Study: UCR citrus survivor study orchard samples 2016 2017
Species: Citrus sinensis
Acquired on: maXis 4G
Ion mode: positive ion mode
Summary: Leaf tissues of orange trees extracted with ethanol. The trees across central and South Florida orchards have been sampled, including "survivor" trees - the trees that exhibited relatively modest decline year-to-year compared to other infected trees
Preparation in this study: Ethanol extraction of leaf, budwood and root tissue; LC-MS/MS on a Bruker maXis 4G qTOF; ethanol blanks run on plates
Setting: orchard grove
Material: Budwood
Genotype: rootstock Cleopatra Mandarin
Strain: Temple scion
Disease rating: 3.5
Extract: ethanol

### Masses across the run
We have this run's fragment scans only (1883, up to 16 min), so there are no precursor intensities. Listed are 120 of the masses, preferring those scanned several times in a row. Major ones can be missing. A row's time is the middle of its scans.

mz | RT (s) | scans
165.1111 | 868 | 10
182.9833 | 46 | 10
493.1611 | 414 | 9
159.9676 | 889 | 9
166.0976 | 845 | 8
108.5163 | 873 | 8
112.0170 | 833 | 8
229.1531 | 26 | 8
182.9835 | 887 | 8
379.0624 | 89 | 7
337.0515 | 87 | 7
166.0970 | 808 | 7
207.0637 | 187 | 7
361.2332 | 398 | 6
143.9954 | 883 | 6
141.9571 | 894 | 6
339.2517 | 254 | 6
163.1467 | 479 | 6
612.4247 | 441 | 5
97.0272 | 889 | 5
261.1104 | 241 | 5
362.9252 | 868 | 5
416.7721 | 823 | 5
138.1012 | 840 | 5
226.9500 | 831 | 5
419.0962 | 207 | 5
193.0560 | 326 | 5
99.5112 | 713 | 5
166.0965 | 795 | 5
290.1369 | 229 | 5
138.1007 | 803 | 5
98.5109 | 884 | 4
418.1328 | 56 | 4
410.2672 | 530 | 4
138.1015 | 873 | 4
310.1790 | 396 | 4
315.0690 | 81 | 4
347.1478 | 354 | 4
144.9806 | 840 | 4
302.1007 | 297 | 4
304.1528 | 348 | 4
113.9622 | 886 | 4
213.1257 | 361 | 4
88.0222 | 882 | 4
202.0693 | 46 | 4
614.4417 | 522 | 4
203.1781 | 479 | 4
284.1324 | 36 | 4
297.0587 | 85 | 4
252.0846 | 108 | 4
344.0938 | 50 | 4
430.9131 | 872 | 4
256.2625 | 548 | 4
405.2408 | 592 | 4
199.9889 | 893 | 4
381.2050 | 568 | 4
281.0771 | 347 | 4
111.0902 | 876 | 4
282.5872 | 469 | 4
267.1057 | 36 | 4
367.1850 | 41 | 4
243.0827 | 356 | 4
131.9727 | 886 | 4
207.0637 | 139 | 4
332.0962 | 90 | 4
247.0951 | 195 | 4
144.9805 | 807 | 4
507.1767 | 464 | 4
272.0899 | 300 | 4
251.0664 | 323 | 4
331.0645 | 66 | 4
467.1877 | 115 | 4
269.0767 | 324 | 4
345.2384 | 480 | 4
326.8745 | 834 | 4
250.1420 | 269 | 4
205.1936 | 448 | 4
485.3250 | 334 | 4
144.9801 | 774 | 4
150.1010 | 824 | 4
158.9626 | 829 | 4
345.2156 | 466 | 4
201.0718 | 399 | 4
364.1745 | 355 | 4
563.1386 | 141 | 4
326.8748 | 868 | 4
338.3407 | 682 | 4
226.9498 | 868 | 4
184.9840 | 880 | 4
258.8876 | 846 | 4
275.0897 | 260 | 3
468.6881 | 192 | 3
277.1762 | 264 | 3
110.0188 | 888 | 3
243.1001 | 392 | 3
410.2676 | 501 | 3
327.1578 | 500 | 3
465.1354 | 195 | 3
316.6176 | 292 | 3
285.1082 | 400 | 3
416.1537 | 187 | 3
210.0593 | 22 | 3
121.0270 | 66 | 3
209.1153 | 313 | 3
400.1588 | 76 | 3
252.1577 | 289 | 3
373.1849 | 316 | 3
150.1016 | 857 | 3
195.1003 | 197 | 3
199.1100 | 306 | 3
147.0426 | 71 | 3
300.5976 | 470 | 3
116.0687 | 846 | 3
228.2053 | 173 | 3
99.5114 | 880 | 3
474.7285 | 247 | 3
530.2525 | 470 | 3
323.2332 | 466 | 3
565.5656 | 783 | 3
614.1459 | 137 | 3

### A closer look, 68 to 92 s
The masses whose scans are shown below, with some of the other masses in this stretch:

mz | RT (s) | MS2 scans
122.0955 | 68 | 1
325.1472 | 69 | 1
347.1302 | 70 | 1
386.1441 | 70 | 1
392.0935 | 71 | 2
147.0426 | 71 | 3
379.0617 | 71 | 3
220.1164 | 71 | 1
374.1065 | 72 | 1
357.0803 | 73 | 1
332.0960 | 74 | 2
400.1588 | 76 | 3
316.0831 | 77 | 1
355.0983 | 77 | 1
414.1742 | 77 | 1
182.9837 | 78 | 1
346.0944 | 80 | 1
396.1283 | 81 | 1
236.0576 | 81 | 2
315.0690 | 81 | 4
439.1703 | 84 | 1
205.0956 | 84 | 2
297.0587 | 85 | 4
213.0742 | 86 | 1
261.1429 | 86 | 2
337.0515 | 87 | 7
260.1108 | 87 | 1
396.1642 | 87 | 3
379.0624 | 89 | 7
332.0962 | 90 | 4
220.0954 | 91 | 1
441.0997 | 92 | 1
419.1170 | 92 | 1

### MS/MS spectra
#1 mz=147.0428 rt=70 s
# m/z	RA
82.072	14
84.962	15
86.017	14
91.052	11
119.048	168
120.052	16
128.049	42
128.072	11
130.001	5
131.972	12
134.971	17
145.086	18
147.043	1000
Composition C9H7O2+; not identified further. This scan alone may not settle the call.
Fragment ions: 91.052 = C7H7+ (C2O2 lost) | 119.048 = C8H7O+ (CO lost) | 147.043 = C9H7O2+ precursor

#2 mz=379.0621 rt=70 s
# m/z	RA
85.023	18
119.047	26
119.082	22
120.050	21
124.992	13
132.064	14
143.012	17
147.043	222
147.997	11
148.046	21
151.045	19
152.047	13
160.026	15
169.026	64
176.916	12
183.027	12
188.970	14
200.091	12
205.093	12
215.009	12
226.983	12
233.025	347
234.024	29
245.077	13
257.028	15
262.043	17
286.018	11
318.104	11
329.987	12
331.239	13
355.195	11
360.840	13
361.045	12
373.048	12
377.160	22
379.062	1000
[M+Na]+ of C15H16O10; best candidate, uncertain: Coumaroyl + C6H9O8, O=C(C=Cc1ccc(O)cc1)OC(C(=O)O)C(O)C(O)C(O)C(=O)O.
Fragment ions: 147.043 = C9H7O2+ | 233.025 = C6H10NaO8+ | 257.028 = C10H9O8+ | 379.062 = C15H16NaO10+ precursor
Ranked candidates for C15H16O10 [M+Na]+: Coumaroyl + C6H9O8, O=C(C=Cc1ccc(O)cc1)OC(C(=O)O)C(O)C(O)C(O)C(=O)O (62%) | none of these (38%)

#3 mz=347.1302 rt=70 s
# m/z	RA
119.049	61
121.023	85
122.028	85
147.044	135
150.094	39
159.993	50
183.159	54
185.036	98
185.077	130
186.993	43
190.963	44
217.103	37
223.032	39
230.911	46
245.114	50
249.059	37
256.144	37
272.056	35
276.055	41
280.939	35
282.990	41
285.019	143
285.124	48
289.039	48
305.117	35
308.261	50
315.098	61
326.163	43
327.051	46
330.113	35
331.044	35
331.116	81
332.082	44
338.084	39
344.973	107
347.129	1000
Best ion formula, uncertain: C15H23O9+. This scan alone may not settle the call.

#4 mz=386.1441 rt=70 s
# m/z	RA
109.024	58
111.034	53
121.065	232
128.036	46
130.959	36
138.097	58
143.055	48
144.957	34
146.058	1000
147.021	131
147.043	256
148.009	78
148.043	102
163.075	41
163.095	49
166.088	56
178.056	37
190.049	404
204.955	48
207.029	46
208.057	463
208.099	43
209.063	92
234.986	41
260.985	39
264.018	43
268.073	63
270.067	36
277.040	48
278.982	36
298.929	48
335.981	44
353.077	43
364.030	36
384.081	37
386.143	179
C17H24NO9+; most likely C17H23NO9 as [M+H]+. No structure assigned. This scan alone may not settle the call.
Fragment ions: 146.058 = C9H8NO+ | 147.043 = C9H7O2+ | 163.075 = C10H11O2+ | 163.095 = C7H15O4+ | 190.049 = C10H8NO3+ | 208.057 = C10H10NO4+ | 386.143 = C17H24NO9+ precursor
Ranked candidates for C17H23NO9 [M+H]+: NCCc1ccc(OC2OC(COC(=O)CC(=O)O)C(O)C(O)C2O)cc1 (in silico) (16%) | none of these (84%)

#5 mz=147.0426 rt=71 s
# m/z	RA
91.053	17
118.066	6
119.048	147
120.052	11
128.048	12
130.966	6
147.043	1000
Composition C9H7O2+; not identified further.
Fragment ions: 91.053 = C7H7+ (C2O2 lost) | 119.048 = C8H7O+ (CO lost) | 147.043 = C9H7O2+ precursor

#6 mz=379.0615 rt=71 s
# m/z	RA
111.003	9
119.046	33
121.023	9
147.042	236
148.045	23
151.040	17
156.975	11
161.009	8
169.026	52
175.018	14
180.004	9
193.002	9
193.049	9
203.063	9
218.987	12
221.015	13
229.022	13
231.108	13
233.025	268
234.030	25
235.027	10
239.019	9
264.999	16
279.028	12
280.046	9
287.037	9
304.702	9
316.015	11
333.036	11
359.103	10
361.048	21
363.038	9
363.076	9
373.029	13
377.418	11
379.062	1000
[M+Na]+ of C15H16O10; best candidate, uncertain: Coumaroyl + C6H9O8, O=C(C=Cc1ccc(O)cc1)OC(C(=O)O)C(O)C(O)C(O)C(=O)O.
Fragment ions: 119.046 = C6H8NaO+ | 279.028 = C7H12NaO10+ | 361.048 = C15H14NaO9+ (H2O lost) | 379.062 = C15H16NaO10+ precursor
Ranked candidates for C15H16O10 [M+Na]+: Coumaroyl + C6H9O8, O=C(C=Cc1ccc(O)cc1)OC(C(=O)O)C(O)C(O)C(O)C(=O)O (62%) | none of these (38%)

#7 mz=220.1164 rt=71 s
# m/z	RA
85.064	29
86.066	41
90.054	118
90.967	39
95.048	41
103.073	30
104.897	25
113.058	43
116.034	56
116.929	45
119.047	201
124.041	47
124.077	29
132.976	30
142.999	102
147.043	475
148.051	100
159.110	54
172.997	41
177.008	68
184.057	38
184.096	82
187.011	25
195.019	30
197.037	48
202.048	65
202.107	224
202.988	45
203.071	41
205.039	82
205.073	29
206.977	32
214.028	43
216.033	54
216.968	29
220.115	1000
Composition C9H18NO5+; not identified further. This scan alone may not settle the call.

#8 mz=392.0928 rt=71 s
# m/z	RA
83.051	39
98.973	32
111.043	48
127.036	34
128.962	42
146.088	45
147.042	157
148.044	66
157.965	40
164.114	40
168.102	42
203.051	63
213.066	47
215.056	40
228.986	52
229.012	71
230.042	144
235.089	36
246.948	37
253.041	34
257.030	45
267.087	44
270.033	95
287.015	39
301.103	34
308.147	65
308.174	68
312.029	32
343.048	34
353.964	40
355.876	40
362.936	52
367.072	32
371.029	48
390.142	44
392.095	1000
Best ion formula, uncertain: C16H19NNaO9+. This scan alone may not settle the call.
Fragment ions: 111.043 = C6H7O2+ | 127.036 = C4H8NaO3+ | 203.051 = C6H12NaO6+ | 230.042 = C12H8NO4+ | 270.033 = C12H9NNaO5+ | 301.103 = C15H18NaO5+ (CHNO4 lost) | 312.029 = C10H11NNaO9+ (C6H8 lost) | 392.095 = C16H19NNaO9+ precursor

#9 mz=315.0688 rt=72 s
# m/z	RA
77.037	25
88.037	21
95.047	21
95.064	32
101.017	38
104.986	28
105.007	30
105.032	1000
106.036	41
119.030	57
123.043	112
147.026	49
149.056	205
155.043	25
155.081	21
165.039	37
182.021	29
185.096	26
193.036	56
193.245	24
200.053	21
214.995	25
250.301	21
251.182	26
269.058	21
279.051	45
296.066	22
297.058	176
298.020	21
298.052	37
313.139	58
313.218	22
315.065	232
Best ion formula, uncertain: C13H15O9+. Another ion of the same compound would help confirm this.
Fragment ions: 105.032 = C7H5O+ | 123.043 = C7H7O2+ | 297.058 = C13H13O8+ (H2O lost) | 315.065 = C13H15O9+ precursor

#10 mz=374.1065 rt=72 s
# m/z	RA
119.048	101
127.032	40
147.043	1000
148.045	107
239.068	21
Appears at about the same time as scan 2, and together they fit one molecule, C15H16O10, as [M+Na]+ there and [M+NH4]+ here. [M+NH4]+ of C15H16O10; probably Coumaroyl + C6H9O8, O=C(C=Cc1ccc(O)cc1)OC(C(=O)O)C(O)C(O)C(O)C(=O)O or a near isomer.
Fragment ions: 119.048 = C8H7O+ | 147.043 = C9H7O2+
Ranked candidates for C15H16O10 [M+NH4]+: Coumaroyl + C6H9O8, O=C(C=Cc1ccc(O)cc1)OC(C(=O)O)C(O)C(O)C(O)C(=O)O (44%) | O=C(C=Cc1ccc(OC(=O)C(O)CO)cc1)OOC(=O)C(O)CO (3%) | none of these (53%)

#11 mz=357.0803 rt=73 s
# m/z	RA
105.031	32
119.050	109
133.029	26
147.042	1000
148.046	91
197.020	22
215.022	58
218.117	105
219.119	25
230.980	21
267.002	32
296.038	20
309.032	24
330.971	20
Appears at about the same time as scan 10, and the two masses fit one molecule, C15H16O10, as [M+NH4]+ there and [M+H]+ here. The ion is then C15H17O10+.
Fragment ions: 147.042 = C9H7O2+

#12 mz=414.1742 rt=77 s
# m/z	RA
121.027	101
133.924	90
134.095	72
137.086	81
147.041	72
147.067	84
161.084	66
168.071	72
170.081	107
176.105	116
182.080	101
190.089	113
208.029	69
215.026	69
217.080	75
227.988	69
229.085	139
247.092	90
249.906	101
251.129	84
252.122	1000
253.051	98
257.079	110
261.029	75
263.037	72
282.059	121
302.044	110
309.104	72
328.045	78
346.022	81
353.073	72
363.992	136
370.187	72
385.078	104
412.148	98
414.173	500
Best ion formula, uncertain: C19H28NO9+. Another ion of the same compound would help confirm this.
Fragment ions: 121.027 = C7H5O2+ | 134.095 = C9H12N+ | 170.081 = C8H12NO3+ | 176.105 = C11H14NO+ | 182.080 = C9H12NO3+ | 247.092 = C14H15O4+ | 252.122 = C13H18NO4+ | 253.051 = C8H13O9+ | 263.037 = C9H11O9+ | 282.059 = C12H12NO7+ | 414.173 = C19H28NO9+ precursor

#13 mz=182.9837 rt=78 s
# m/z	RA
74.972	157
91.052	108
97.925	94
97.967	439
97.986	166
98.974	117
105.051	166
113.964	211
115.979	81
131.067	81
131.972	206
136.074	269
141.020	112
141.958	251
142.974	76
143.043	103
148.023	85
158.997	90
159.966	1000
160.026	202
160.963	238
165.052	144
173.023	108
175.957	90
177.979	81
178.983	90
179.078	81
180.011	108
Likely inorganic or metal-containing ion. This scan alone may not settle the call.

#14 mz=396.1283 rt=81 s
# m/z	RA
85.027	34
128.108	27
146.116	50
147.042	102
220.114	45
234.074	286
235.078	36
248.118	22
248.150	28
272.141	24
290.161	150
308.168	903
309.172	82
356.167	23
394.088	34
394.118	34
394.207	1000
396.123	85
Composition C18H22NO9+; not identified further. This scan alone may not settle the call. Some main peaks are unassigned, so the spectrum may be mixed.

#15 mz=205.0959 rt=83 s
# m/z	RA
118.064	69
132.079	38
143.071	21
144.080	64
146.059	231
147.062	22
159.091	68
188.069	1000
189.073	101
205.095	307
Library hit: Tryptophan; C11H12N2O2; [M+H]+; OC(=O)C(N)Cc1c[nH]c2ccccc12. The spectrum does not separate it from O=C(O)CNCc1c[nH]c2ccccc12. Compound class: Organoheterocyclic compounds / Indoles and derivatives.
Fragment ions: 118.064 = C8H8N+ (C3H5NO2 lost) | 132.079 = C9H10N+ (C2H3NO2 lost) | 144.080 = C10H10N+ (CH3NO2 lost) | 146.059 = C9H8NO+ (C2H5NO lost) | 159.091 = C10H11N2+ (CH2O2 lost) | 188.069 = C11H10NO2+ (NH3 lost) | 205.095 = C11H13N2O2+ precursor

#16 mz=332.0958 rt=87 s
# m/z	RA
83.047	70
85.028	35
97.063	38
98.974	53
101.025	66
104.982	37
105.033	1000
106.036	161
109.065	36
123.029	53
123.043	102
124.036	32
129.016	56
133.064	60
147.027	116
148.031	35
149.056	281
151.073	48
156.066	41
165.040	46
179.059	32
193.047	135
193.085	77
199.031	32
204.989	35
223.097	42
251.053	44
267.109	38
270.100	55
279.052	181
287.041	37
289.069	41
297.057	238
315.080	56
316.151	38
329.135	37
C13H18NO9+; most likely C13H14O9 as [M+NH4]+. No structure assigned.
Fragment ions: 105.033 = C7H5O+ | 123.029 = C3H7O5+ | 123.043 = C7H7O2+ | 129.016 = C5H5O4+ | 133.064 = C9H9O+ | 147.027 = C5H7O5+ | 151.073 = C9H11O2+ | 193.047 = C10H9O4+ | 193.085 = C11H13O3+ | 251.053 = C12H11O6+ | 297.057 = C13H13O8+ (H2O + NH3 lost)
Ranked candidates for C13H14O9 [M+NH4]+: 2-benzoyloxy-3,4,5-trihydroxyhexanedioic acid, O=C(OC(C(=O)O)C(O)C(O)C(O)C(=O)O)c1ccccc1 (50%) | O=C(OC(C(O)C(=O)O)C(O)C(O)C(=O)O)c1ccccc1 (in silico) (4%) | none of these (46%)

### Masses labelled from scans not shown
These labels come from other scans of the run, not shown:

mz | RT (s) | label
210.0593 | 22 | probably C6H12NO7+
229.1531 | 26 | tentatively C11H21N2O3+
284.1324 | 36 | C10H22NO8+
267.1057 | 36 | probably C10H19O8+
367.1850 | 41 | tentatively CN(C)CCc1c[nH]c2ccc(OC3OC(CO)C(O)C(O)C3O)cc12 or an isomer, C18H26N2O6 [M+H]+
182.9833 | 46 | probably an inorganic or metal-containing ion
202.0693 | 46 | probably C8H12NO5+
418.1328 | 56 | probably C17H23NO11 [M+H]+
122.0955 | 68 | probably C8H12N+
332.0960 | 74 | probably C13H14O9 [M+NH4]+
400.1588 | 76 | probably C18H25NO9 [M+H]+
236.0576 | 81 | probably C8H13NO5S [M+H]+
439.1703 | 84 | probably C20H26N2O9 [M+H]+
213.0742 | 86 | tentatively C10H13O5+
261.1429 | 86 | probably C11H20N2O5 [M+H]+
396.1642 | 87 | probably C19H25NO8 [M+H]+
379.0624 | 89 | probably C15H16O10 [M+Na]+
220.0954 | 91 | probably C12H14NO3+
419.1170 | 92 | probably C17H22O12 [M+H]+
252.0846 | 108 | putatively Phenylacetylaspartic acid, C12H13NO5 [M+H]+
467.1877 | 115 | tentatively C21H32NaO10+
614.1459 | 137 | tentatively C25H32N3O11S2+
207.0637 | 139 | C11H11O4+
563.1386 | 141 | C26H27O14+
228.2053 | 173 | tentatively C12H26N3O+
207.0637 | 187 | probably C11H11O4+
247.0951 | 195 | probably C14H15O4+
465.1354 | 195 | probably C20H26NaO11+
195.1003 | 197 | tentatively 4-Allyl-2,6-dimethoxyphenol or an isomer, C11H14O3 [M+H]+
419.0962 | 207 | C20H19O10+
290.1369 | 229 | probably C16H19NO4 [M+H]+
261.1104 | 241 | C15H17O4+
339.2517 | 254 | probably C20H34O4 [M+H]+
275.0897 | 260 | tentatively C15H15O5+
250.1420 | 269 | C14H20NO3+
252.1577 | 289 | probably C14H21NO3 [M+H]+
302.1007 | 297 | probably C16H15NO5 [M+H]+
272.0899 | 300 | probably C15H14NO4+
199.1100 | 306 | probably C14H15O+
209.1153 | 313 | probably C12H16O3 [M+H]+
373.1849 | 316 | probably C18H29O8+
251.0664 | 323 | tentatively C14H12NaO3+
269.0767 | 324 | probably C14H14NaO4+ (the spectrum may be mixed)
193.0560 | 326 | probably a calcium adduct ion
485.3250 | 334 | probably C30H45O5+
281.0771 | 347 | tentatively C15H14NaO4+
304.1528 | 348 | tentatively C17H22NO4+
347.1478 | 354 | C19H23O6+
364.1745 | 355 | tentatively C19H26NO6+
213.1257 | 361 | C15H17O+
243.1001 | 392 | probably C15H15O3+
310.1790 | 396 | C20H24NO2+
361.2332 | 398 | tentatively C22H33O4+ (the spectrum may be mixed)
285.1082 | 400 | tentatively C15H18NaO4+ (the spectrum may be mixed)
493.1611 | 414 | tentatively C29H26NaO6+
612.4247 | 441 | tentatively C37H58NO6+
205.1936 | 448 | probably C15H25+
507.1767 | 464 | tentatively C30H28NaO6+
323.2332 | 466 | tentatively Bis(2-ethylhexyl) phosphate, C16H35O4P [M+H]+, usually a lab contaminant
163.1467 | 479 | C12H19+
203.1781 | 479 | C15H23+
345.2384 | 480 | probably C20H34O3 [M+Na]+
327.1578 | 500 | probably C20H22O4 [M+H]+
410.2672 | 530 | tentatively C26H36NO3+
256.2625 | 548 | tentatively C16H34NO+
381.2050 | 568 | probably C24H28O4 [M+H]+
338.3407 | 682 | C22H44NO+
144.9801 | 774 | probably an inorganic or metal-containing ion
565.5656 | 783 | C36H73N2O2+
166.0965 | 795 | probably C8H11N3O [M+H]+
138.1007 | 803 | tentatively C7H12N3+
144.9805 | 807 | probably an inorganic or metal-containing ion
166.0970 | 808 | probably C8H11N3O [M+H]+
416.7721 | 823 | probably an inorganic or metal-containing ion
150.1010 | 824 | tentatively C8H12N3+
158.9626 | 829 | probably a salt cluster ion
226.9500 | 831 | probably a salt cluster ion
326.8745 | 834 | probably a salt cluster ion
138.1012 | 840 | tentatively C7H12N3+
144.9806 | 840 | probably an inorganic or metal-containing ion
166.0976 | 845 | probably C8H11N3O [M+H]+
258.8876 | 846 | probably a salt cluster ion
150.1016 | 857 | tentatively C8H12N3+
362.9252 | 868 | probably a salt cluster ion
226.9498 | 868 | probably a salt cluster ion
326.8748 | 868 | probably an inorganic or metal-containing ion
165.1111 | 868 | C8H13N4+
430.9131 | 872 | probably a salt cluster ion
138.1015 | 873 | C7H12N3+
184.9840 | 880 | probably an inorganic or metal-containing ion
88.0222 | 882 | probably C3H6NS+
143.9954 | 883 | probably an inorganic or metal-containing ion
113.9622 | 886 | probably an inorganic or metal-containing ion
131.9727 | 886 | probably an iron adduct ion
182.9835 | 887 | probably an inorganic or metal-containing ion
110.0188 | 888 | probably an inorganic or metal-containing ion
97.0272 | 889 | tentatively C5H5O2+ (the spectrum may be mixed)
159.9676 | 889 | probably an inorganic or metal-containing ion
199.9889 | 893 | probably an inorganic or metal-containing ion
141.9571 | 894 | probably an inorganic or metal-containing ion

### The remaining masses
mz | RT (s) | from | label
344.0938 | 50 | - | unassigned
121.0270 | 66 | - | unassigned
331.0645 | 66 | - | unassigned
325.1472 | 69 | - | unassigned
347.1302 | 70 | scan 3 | tentatively C15H23O9+
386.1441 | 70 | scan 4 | probably C17H23NO9 [M+H]+
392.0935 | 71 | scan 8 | tentatively C16H19NNaO9+
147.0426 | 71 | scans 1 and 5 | probably C9H7O2+
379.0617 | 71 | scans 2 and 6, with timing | probably [M+Na]+ of the molecule that gives 374.1065 (likely Coumaroyl + C6H9O8 or an isomer)
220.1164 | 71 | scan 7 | probably C9H18NO5+
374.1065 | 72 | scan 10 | likely Coumaroyl + C6H9O8 or an isomer, C15H16O10 [M+NH4]+
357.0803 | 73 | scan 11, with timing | probably [M+H]+ of the molecule that gives 374.1065 (likely Coumaroyl + C6H9O8 or an isomer)
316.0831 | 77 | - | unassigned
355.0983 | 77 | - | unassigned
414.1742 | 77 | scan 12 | tentatively C19H28NO9+
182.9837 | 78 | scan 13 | probably an inorganic or metal-containing ion
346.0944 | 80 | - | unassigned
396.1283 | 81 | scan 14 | probably C18H22NO9+ (the spectrum may be mixed)
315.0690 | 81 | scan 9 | tentatively C13H15O9+
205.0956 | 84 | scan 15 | putatively Tryptophan or an isomer, C11H12N2O2 [M+H]+
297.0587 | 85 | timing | probably [M+H-H2O]+ of the molecule that gives 332.0962 (C13H14O9)
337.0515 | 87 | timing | probably [M+Na]+ of the molecule that gives 332.0962 (C13H14O9)
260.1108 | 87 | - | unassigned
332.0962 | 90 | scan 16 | probably C13H14O9 [M+NH4]+
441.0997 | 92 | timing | probably [M+Na]+ of the molecule that gives 419.1170 (C17H22O12)
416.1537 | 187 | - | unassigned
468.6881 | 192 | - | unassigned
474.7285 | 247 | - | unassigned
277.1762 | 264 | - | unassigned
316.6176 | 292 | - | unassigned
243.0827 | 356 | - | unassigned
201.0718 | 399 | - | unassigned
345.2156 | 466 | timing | probably [M+Na]+ of the molecule that gives 323.2332 (tentatively Bis(2-ethylhexyl) phosphate), usually a lab contaminant
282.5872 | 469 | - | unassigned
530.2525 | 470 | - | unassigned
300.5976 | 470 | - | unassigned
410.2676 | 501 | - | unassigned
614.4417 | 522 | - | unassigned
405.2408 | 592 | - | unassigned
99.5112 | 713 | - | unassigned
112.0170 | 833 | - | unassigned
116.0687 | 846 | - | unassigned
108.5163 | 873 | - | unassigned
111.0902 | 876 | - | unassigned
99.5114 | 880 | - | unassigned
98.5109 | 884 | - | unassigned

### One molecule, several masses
- At 72 s, 3 masses probably come from one molecule, likely Coumaroyl + C6H9O8 or an isomer (C15H16O10): 374.1065 [M+NH4]+, 357.0803 [M+H]+ and 379.0617 [M+Na]+.
- At 90 s, 3 masses probably come from one molecule, C13H14O9: 332.0962 [M+NH4]+, 337.0515 [M+Na]+ and 297.0587 [M+H-H2O]+.
- At 92 s, 2 masses probably come from one molecule, C17H22O12: 419.1170 [M+H]+ and 441.0997 [M+Na]+.
- At 466 s, 2 masses probably come from one molecule, tentatively Bis(2-ethylhexyl) phosphate (C16H35O4P), usually a lab contaminant: 323.2332 [M+H]+ and 345.2156 [M+Na]+.